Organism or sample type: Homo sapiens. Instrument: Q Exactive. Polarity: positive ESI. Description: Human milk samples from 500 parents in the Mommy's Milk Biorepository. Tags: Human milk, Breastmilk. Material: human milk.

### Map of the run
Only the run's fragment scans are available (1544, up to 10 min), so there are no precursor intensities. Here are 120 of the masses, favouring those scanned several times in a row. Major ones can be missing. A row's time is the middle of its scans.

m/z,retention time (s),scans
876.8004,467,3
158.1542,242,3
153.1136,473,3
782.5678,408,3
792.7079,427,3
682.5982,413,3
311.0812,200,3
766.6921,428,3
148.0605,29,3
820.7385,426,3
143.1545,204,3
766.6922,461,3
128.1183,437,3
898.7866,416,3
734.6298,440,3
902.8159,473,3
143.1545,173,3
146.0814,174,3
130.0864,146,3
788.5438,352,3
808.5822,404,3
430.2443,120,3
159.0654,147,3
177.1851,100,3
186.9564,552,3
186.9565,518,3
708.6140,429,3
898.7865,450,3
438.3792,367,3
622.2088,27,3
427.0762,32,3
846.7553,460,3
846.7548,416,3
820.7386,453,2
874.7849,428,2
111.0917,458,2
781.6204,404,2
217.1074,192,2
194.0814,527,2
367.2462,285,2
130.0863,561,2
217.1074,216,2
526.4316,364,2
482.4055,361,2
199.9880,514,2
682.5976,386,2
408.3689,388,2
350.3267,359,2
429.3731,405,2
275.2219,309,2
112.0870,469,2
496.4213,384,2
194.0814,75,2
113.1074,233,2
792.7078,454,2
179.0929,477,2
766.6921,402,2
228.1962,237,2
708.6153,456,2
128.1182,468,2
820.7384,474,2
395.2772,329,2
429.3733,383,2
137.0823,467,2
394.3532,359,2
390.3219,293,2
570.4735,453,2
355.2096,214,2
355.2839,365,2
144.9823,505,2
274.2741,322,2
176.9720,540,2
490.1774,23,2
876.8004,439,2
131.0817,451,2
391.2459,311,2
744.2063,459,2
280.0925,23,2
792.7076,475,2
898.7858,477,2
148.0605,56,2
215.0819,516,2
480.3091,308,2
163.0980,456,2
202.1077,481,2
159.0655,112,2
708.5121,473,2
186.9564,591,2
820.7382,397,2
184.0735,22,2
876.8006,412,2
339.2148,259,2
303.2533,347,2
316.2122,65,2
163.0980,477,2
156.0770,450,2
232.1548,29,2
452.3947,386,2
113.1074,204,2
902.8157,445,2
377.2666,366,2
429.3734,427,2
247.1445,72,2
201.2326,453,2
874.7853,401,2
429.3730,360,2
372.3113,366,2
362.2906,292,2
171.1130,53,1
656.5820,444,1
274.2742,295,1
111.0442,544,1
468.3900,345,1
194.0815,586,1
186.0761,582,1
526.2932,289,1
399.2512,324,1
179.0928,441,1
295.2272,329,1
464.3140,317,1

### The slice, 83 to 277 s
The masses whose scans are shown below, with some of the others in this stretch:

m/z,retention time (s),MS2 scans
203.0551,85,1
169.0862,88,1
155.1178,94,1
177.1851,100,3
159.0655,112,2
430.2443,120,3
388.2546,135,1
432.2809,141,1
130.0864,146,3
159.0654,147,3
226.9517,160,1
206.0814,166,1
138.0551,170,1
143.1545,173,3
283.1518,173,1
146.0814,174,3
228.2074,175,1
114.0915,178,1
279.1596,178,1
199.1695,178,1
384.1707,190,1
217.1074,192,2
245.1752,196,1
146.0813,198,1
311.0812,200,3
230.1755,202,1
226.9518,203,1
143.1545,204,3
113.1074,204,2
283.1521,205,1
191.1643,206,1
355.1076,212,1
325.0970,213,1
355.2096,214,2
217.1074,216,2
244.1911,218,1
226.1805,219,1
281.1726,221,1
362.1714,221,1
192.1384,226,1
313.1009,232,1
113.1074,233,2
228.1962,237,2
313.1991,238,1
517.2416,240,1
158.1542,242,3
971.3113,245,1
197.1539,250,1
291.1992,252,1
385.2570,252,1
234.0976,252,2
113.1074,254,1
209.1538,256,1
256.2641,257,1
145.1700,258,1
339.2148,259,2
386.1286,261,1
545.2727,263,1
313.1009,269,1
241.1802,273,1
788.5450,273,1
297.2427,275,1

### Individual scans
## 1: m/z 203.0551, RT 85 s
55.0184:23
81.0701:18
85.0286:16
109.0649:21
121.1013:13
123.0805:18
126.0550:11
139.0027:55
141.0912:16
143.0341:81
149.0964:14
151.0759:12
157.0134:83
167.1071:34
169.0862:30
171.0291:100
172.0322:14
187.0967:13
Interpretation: C8H11O6+; most likely C8H10O6 as [M+H]+. No structure assigned.
Peaks:
- 171.0291 = C7H7O5+ (CH4O lost)
- 157.0134 = C6H5O5+ (C2H6O lost)
- 143.0341 = C6H7O4+ (C2H4O2 lost)
- 85.0286 = C4H5O2+
- 81.0701 = C6H9+
- 55.0184 = C3H3O+

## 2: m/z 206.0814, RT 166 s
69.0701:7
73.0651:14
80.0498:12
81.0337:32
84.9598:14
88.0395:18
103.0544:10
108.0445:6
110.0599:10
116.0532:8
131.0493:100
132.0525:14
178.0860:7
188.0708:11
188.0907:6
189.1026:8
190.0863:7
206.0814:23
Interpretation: C11H12NO3+; most likely C11H11NO3 as [M+H]+. No structure assigned.
Peaks:
- 206.0814 = precursor
- 188.0708 = C11H10NO2+ (H2O lost)
- 178.0860 = C10H12NO2+ (CO lost)
- 131.0493 = C9H7O+ (C2H5NO2 lost)
- 110.0599 = C6H8NO+ (C5H4O2 lost)
- 108.0445 = C6H6NO+ (C5H6O2 lost)
- 103.0544 = C8H7+
- 88.0395 = C3H6NO2+
- 81.0337 = C5H5O+
- 80.0498 = C5H6N+
- 69.0701 = C5H9+
Ranked candidates for C11H11NO3 [M+H]+:
- N-Cinnamoylglycine, O=C(O)CNC(=O)C=Cc1ccccc1: 6%
- N-(1-benzofuran-3-ylmethyl)-2-hydroxyacetamide, O=C(CO)NCc1coc2ccccc12: 5%
- methyl N-(1-benzofuran-2-ylmethyl)carbamate, COC(=O)NCc1cc2ccccc2o1: 5%
- none of these: 84%

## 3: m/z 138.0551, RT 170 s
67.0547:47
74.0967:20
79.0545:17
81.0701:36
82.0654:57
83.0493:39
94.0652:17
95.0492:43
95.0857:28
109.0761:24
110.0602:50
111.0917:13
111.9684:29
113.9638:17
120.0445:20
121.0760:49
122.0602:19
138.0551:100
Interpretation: The ion is C7H8NO2+.
Peaks:
- 138.0551 = precursor
- 120.0445 = C7H6NO+ (H2O lost)
- 110.0602 = C6H8NO+ (CO lost)
- 95.0492 = C6H7O+ (HNCO lost)
- 94.0652 = C6H8N+ (CO2 lost)
- 83.0493 = C5H7O+ (C2HNO lost)
- 82.0654 = C5H8N+ (C2O2 lost)
- 79.0545 = C6H7+ (CHNO2 lost)
- 67.0547 = C5H7+ (C2HNO2 lost)

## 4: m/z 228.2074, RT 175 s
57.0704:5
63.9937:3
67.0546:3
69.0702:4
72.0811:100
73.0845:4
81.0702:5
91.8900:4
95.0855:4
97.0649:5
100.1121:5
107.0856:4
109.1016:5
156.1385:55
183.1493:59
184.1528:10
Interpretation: The ion is C12H26N3O+.
Peaks:
- 183.1493 = C10H19N2O+ (C2H7N lost)
- 156.1385 = C9H18NO+ (C3H8N2 lost)
- 109.1016 = C8H13+
- 107.0856 = C8H11+
- 100.1121 = C6H14N+
- 97.0649 = C6H9O+
- 95.0855 = C7H11+
- 81.0702 = C6H9+
- 72.0811 = C4H10N+
- 69.0702 = C5H9+
- 57.0704 = C4H9+

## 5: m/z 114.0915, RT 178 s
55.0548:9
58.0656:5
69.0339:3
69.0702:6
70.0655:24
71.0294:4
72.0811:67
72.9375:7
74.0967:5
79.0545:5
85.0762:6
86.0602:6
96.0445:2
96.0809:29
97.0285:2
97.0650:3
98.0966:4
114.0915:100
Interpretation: The ion is C6H12NO+.
Peaks:
- 114.0915 = precursor
- 96.0809 = C6H10N+ (H2O lost)
- 86.0602 = C4H8NO+ (C2H4 lost)
- 79.0545 = C6H7+ (H2O + NH3 lost)
- 72.0811 = C4H10N+ (C2H2O lost)
- 70.0655 = C4H8N+ (C2H4O lost)
- 69.0702 = C5H9+ (CH3NO lost)
- 69.0339 = C4H5O+ (C2H7N lost)
- 58.0656 = C3H8N+ (C3H4O lost)
- 55.0548 = C4H7+ (C2H5NO lost)

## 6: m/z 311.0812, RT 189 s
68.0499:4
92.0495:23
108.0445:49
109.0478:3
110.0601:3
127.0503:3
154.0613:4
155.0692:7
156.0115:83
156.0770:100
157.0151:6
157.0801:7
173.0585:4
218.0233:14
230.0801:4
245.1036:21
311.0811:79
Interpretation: [M+H]+, C12H14N4O4S, COc1cc(NS(=O)(=O)c2ccc(N)cc2)nc(OC)n1, Sulfadimethoxine [level 2] Could also be Sulfadoxine (COc1ncnc(NS(=O)(=O)c2ccc(N)cc2)c1OC).
Peaks:
- 311.0811 = precursor
- 245.1036 = C12H13N4O2+ (H2O2S lost)
- 218.0233 = C6H8N3O4S+ (C6H7N lost)
- 156.0770 = C6H10N3O2+
- 156.0115 = C6H6NO2S+
- 154.0613 = C6H8N3O2+
- 127.0503 = C5H7N2O2+
- 110.0601 = C6H8NO+
- 108.0445 = C6H6NO+
- 92.0495 = C6H6N+

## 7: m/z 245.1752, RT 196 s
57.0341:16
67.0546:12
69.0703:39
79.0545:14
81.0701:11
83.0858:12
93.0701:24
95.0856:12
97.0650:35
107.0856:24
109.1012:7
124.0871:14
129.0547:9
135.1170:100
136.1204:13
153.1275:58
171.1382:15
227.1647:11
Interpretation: C13H25O4+; most likely C13H24O4 as [M+H]+. No structure assigned.
Peaks:
- 227.1647 = C13H23O3+ (H2O lost)
- 171.1382 = C10H19O2+ (C3H6O2 lost)
- 153.1275 = C10H17O+ (C3H8O3 lost)
- 135.1170 = C10H15+
- 129.0547 = C6H9O3+
- 109.1012 = C8H13+
- 107.0856 = C8H11+
- 97.0650 = C6H9O+
- 95.0856 = C7H11+
- 93.0701 = C7H9+
- 83.0858 = C6H11+
- 81.0701 = C6H9+
- 79.0545 = C6H7+
- 69.0703 = C5H9+
- 67.0546 = C5H7+
- 57.0341 = C3H5O+

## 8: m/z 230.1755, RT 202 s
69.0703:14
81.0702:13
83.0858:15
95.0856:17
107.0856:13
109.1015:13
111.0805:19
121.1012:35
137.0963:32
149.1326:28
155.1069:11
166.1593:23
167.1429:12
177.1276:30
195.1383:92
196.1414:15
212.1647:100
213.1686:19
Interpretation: The ion is C12H24NO3+.
Peaks:
- 212.1647 = C12H22NO2+ (H2O lost)
- 195.1383 = C12H19O2+ (H2O + NH3 lost)
- 177.1276 = C12H17O+ (2 H2O + NH3 lost)
- 167.1429 = C11H19O+ (CH5NO2 lost)
- 166.1593 = C11H20N+ (CH2O2 + H2O lost)
- 155.1069 = C9H15O2+ (C3H9NO lost)
- 149.1326 = C11H17+
- 137.0963 = C9H13O+
- 121.1012 = C9H13+
- 111.0805 = C7H11O+
- 109.1015 = C8H13+
- 107.0856 = C8H11+
- 95.0856 = C7H11+
- 83.0858 = C6H11+
- 81.0702 = C6H9+
- 69.0703 = C5H9+

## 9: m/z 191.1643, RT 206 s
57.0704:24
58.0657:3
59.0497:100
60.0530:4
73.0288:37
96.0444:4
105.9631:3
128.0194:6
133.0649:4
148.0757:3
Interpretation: C10H23O3+; most likely C10H22O3 as [M+H]+. No structure assigned.
Peaks:
- 73.0288 = C3H5O2+
- 59.0497 = C3H7O+
- 57.0704 = C4H9+
Ranked candidates for C10H22O3 [M+H]+:
- 1-(1-butoxypropan-2-yloxy)propan-2-ol, CCCCOCC(C)OCC(C)O: 22%
- 2-(2-butoxypropoxy)propan-1-ol, CCCCOC(C)COC(C)CO: 6%
- 3-(3-butoxypropoxy)propan-1-ol, CCCCOCCCOCCCO (in silico): 4%
- none of these: 68%

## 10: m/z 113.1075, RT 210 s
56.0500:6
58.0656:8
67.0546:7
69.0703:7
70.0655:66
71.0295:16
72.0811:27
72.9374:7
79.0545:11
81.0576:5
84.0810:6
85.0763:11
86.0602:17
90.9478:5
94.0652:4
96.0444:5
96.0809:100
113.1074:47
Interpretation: The ion is C6H13N2+.
Peaks:
- 113.1074 = precursor
- 96.0809 = C6H10N+ (NH3 lost)
- 85.0763 = C4H9N2+ (C2H4 lost)
- 84.0810 = C5H10N+ (CH3N lost)
- 72.0811 = C4H10N+ (C2H3N lost)
- 70.0655 = C4H8N+ (C2H5N lost)
- 69.0703 = C5H9+ (CH4N2 lost)
- 67.0546 = C5H7+ (CH6N2 lost)
- 58.0656 = C3H8N+ (C3H5N lost)
- 56.0500 = C3H6N+ (C3H7N lost)

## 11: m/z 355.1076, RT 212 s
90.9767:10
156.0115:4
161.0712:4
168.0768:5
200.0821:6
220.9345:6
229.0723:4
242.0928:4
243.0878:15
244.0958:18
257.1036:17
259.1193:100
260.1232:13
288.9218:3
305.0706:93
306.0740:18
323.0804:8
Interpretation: C14H19N4O5S+; most likely C14H18N4O5S as [M+H]+. No structure assigned.
Peaks:
- 323.0804 = C13H15N4O4S+ (CH4O lost)
- 305.0706 = C13H13N4O3S+
- 259.1193 = C13H15N4O2+ (CH4O3S lost)
- 257.1036 = C13H13N4O2+
- 244.0958 = C12H12N4O2+•
- 243.0878 = C12H11N4O2+
- 242.0928 = C13H12N3O2+
- 200.0821 = C11H10N3O+
- 168.0768 = C7H10N3O2+

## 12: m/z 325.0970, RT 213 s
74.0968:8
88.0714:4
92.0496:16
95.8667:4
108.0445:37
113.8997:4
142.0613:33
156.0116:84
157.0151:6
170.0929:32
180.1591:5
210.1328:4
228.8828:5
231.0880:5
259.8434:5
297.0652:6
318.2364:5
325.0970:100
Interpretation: C13H17N4O4S+; most likely C13H16N4O4S as [M+H]+. No structure assigned.
Peaks:
- 325.0970 = precursor
- 297.0652 = C11H13N4O4S+ (C2H4 lost)
- 231.0880 = C11H11N4O2+ (C2H6O2S lost)
- 170.0929 = C7H12N3O2+
- 156.0116 = C6H6NO2S+
- 142.0613 = C5H8N3O2+
- 108.0445 = C6H6NO+
- 92.0496 = C6H6N+
- 74.0968 = C4H12N+
Ranked candidates for C13H16N4O4S [M+H]+:
- CCOc1nc(NS(=O)(=O)c2ccc(N)cc2)cc(OC)n1 (in silico): 9%
- CCOc1cc(NS(=O)(=O)c2ccc(N)cc2)nc(OC)n1 (in silico): 5%
- CCOc1cc(OC)nc(NS(=O)(=O)c2ccc(N)cc2)n1 (in silico): 3%
- none of these: 83%

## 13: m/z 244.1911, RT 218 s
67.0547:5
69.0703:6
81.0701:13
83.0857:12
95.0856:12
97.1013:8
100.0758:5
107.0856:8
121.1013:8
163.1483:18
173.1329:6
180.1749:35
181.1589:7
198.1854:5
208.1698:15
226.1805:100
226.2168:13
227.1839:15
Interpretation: C13H26NO3+; most likely C13H25NO3 as [M+H]+. No structure assigned. Likely class: Fatty Acyls.
Peaks:
- 226.1805 = C13H24NO2+ (H2O lost)
- 208.1698 = C13H22NO+ (2 H2O lost)
- 198.1854 = C12H24NO+ (CH2O2 lost)
- 181.1589 = C12H21O+ (CH5NO2 lost)
- 180.1749 = C12H22N+ (CH2O2 + H2O lost)
- 173.1329 = C13H17+
- 163.1483 = C12H19+
- 121.1013 = C9H13+
- 107.0856 = C8H11+
- 100.0758 = C5H10NO+
- 97.1013 = C7H13+
- 95.0856 = C7H11+
- 83.0857 = C6H11+
- 81.0701 = C6H9+
- 69.0703 = C5H9+
- 67.0547 = C5H7+
Ranked candidates for C13H25NO3 [M+H]+:
- 13-amino-13-oxotridecanoic acid, NC(=O)CCCCCCCCCCCC(=O)O (in silico): 21%
- none of these: 79%

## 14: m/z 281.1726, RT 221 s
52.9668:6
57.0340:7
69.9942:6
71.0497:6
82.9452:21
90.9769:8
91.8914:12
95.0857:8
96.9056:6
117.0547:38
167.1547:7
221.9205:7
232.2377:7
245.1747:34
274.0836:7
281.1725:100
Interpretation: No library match. No formula scored well. Low-mass fragments fit 117.0547 C5H9O3+, 95.0857 C7H11+, 71.0497 C4H7O+.

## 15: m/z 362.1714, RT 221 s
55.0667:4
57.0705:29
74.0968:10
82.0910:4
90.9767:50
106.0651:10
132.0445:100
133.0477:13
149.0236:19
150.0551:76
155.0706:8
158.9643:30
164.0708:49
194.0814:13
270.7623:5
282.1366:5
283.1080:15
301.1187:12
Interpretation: C18H24N3O5+; most likely C18H20N2O5 as [M+NH4]+. No structure assigned. Likely class: Benzene and substituted derivatives.
Peaks:
- 301.1187 = C16H17N2O4+ (C2H7NO lost)
- 283.1080 = C16H15N2O3+
- 194.0814 = C10H12NO3+
- 164.0708 = C9H10NO2+
- 155.0706 = C8H11O3+
- 150.0551 = C8H8NO2+
- 149.0236 = C8H5O3+
- 132.0445 = C8H6NO+
- 106.0651 = C7H8N+
- 74.0968 = C4H12N+
- 57.0705 = C4H9+
Ranked candidates for C18H20N2O5 [M+NH4]+:
- COC(=O)Nc1ccc(Cc2ccc(NC(=O)OCCO)cc2)cc1 (in silico): 22%
- none of these: 78%

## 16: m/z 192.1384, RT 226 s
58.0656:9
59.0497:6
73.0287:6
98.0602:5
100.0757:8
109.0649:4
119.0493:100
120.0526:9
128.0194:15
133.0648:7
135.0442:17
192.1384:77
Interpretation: The ion is C12H18NO+.
Peaks:
- 192.1384 = precursor
- 133.0648 = C9H9O+ (C3H9N lost)
- 119.0493 = C8H7O+ (C4H11N lost)
- 109.0649 = C7H9O+ (C5H9N lost)
- 100.0757 = C5H10NO+ (C7H8 lost)
- 98.0602 = C5H8NO+ (C7H10 lost)
- 59.0497 = C3H7O+
- 58.0656 = C3H8N+

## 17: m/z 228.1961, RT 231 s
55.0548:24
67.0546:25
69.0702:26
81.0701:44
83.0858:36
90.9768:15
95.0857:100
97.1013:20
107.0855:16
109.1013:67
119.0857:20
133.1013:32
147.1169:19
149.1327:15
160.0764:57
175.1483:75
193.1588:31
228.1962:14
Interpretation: The ion is C13H26NO2+.
Peaks:
- 228.1962 = precursor
- 193.1588 = C13H21O+ (H2O + NH3 lost)
- 175.1483 = C13H19+ (2 H2O + NH3 lost)
- 149.1327 = C11H17+
- 147.1169 = C11H15+
- 133.1013 = C10H13+
- 119.0857 = C9H11+
- 109.1013 = C8H13+
- 107.0855 = C8H11+
- 97.1013 = C7H13+
- 95.0857 = C7H11+
- 83.0858 = C6H11+
- 81.0701 = C6H9+
- 69.0702 = C5H9+
- 67.0546 = C5H7+
- 55.0548 = C4H7+

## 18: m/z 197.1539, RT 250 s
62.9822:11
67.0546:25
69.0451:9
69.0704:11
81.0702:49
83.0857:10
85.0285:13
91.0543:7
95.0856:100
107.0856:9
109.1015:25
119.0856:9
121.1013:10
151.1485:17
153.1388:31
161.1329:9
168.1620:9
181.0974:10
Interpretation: The ion is C12H21O2+.
Peaks:
- 161.1329 = C12H17+ (2 H2O lost)
- 151.1485 = C11H19+ (CH2O2 lost)
- 121.1013 = C9H13+ (C3H8O2 lost)
- 119.0856 = C9H11+
- 109.1015 = C8H13+ (C4H8O2 lost)
- 107.0856 = C8H11+ (C4H10O2 lost)
- 95.0856 = C7H11+
- 91.0543 = C7H7+
- 85.0285 = C4H5O2+
- 83.0857 = C6H11+
- 81.0702 = C6H9+
- 69.0704 = C5H9+
- 67.0546 = C5H7+

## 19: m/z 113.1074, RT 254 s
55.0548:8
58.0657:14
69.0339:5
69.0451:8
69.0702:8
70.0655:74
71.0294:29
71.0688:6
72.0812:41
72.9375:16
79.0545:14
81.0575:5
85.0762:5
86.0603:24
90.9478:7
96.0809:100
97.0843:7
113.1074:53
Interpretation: The ion is C6H13N2+.
Peaks:
- 113.1074 = precursor
- 96.0809 = C6H10N+ (NH3 lost)
- 85.0762 = C4H9N2+ (C2H4 lost)
- 72.0812 = C4H10N+ (C2H3N lost)
- 70.0655 = C4H8N+ (C2H5N lost)
- 69.0702 = C5H9+ (CH4N2 lost)
- 69.0451 = C3H5N2+ (C3H8 lost)
- 58.0657 = C3H8N+ (C3H5N lost)
- 55.0548 = C4H7+ (C2H6N2 lost)

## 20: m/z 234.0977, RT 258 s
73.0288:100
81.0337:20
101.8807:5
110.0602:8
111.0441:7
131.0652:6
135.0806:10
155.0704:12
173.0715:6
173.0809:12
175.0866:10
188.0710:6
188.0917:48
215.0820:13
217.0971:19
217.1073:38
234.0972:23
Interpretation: The ion is C9H16NO6+.
Peaks:
- 234.0972 = precursor
- 188.0917 = C8H14NO4+ (CH2O2 lost)
- 173.0809 = C8H13O4+ (CH3NO2 lost)
- 155.0704 = C8H11O3+ (CH5NO3 lost)
- 111.0441 = C6H7O2+
- 110.0602 = C6H8NO+
- 81.0337 = C5H5O+
- 73.0288 = C3H5O2+
Ranked candidates for C9H15NO6 [M+H]+:
- 2-[bis(2-formyloxyethyl)amino]ethyl formate, O=COCCN(CCOC=O)CCOC=O: 17%
- 2-[(1-carboxy-2-methylpropyl)amino]butanedioic acid, CC(C)C(NC(CC(=O)O)C(=O)O)C(=O)O: 4%
- 2-[[(1S)-1-carboxyethyl]amino]hexanedioic acid, CC(NC(CCCC(=O)O)C(=O)O)C(=O)O: 3%
- none of these: 76%

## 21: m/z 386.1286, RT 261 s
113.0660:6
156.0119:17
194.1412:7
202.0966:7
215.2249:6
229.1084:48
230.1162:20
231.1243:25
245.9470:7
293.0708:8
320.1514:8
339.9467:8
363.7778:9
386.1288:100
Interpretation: C18H20N5O3S+; most likely C18H19N5O3S as [M+H]+. No structure assigned. Likely class: Benzene and substituted derivatives.
Peaks:
- 386.1288 = precursor
- 320.1514 = C18H18N5O+ (H2O2S lost)
- 293.0708 = C12H13N4O3S+ (C6H7N lost)
- 231.1243 = C12H15N4O+
- 230.1162 = C12H14N4O+•
- 229.1084 = C12H13N4O+
- 156.0119 = C6H6NO2S+
Ranked candidates for C18H19N5O3S [M+H]+:
- Nc1ccc(S(=O)(=O)Nc2nc3ccccc3nc2N2CCOCC2)cc1: 11%
- none of these: 89%

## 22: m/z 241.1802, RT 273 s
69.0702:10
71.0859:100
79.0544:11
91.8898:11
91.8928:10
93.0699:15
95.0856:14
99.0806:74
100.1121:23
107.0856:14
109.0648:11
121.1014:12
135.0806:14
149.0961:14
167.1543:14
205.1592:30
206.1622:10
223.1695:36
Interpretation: The ion is C14H25O3+.
Peaks:
- 223.1695 = C14H23O2+ (H2O lost)
- 205.1592 = C14H21O+ (2 H2O lost)
- 121.1014 = C9H13+
- 109.0648 = C7H9O+
- 107.0856 = C8H11+
- 99.0806 = C6H11O+
- 95.0856 = C7H11+
- 93.0699 = C7H9+
- 79.0544 = C6H7+
- 71.0859 = C5H11+
- 69.0702 = C5H9+

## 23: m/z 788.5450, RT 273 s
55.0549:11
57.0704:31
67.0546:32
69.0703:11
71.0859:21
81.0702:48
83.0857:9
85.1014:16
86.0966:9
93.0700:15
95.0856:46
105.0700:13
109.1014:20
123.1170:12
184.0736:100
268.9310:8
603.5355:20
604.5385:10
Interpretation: C42H79NO10P+; most likely C42H78NO10P as [M+H]+. No structure assigned. Likely class: Glycerophospholipids.
Peaks:
- 603.5355 = C39H71O4+
- 184.0736 = C5H15NO4P+
- 123.1170 = C9H15+
- 109.1014 = C8H13+
- 105.0700 = C8H9+
- 95.0856 = C7H11+
- 93.0700 = C7H9+
- 86.0966 = C5H12N+
- 85.1014 = C6H13+
- 83.0857 = C6H11+
- 81.0702 = C6H9+
- 71.0859 = C5H11+
- 69.0703 = C5H9+
- 67.0546 = C5H7+
- 57.0704 = C4H9+
- 55.0549 = C4H7+

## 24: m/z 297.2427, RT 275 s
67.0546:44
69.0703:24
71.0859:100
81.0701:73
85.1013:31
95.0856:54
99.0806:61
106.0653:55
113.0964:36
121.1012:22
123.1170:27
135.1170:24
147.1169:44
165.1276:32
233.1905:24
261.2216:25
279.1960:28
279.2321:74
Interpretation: The ion is C18H33O3+.
Peaks:
- 279.2321 = C18H31O2+ (H2O lost)
- 261.2216 = C18H29O+ (2 H2O lost)
- 233.1905 = C16H25O+
- 165.1276 = C11H17O+
- 147.1169 = C11H15+
- 135.1170 = C10H15+
- 123.1170 = C9H15+
- 121.1012 = C9H13+
- 113.0964 = C7H13O+
- 99.0806 = C6H11O+
- 95.0856 = C7H11+
- 85.1013 = C6H13+
- 81.0701 = C6H9+
- 71.0859 = C5H11+
- 69.0703 = C5H9+
- 67.0546 = C5H7+

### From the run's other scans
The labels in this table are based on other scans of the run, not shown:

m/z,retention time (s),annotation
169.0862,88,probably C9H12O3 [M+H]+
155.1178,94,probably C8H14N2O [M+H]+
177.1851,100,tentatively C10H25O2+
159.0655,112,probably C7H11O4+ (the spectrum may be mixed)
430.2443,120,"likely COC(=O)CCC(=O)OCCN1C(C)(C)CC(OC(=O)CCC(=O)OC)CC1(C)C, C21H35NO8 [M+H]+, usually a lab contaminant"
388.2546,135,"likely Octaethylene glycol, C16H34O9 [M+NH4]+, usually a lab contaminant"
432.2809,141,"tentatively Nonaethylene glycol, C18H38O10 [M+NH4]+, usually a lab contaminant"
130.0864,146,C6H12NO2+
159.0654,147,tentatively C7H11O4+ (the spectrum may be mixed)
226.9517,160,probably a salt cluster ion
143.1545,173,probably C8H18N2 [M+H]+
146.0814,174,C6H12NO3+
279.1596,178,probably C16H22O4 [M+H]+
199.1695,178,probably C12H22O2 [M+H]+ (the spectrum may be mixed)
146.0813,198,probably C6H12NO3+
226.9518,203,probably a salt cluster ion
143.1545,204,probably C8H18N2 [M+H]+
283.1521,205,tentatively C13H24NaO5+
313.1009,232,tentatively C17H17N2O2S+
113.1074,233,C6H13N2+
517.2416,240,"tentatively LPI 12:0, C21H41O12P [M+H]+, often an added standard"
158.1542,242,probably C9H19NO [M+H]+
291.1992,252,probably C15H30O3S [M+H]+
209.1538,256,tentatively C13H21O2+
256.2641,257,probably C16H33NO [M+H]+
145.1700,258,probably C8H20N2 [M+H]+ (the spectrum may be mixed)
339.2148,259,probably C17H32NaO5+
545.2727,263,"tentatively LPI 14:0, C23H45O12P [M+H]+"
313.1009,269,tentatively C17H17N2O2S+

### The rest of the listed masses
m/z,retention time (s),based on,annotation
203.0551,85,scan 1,probably C8H10O6 [M+H]+
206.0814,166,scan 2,probably C11H11NO3 [M+H]+
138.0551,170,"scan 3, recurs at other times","C7H8NO2+ (perhaps background, or a peak's tail)"
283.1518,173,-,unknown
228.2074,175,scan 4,C12H26N3O+
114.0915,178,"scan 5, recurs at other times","C6H12NO+ (perhaps background, or a peak's tail)"
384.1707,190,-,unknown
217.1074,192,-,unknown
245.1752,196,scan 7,probably C13H24O4 [M+H]+
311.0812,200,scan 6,"putatively Sulfadimethoxine or an isomer, C12H14N4O4S [M+H]+, often an added standard"
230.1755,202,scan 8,C12H24NO3+
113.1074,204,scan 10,C6H13N2+
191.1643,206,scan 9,probably C10H22O3 [M+H]+
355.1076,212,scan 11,probably C14H18N4O5S [M+H]+
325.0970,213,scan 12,probably C13H16N4O4S [M+H]+
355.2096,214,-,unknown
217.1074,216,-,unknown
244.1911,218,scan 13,probably C13H25NO3 [M+H]+
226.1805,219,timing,probably [M+H-H2O]+ of the molecule that gives 244.1911 (C13H25NO3)
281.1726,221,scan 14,unknown
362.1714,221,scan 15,probably C18H20N2O5 [M+NH4]+
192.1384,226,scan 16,C12H18NO+
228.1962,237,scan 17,C13H26NO2+
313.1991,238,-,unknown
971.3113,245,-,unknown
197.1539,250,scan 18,C12H21O2+
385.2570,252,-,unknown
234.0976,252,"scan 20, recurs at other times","C9H16NO6+ (perhaps background, or a peak's tail)"
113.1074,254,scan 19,C6H13N2+
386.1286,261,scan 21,probably C18H19N5O3S [M+H]+
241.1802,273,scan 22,C14H25O3+
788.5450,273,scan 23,probably C42H78NO10P [M+H]+
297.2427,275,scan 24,C18H33O3+

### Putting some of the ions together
- At 218 s, 2 masses probably come from one molecule, C13H25NO3: 244.1911 [M+H]+ and 226.1805 [M+H-H2O]+.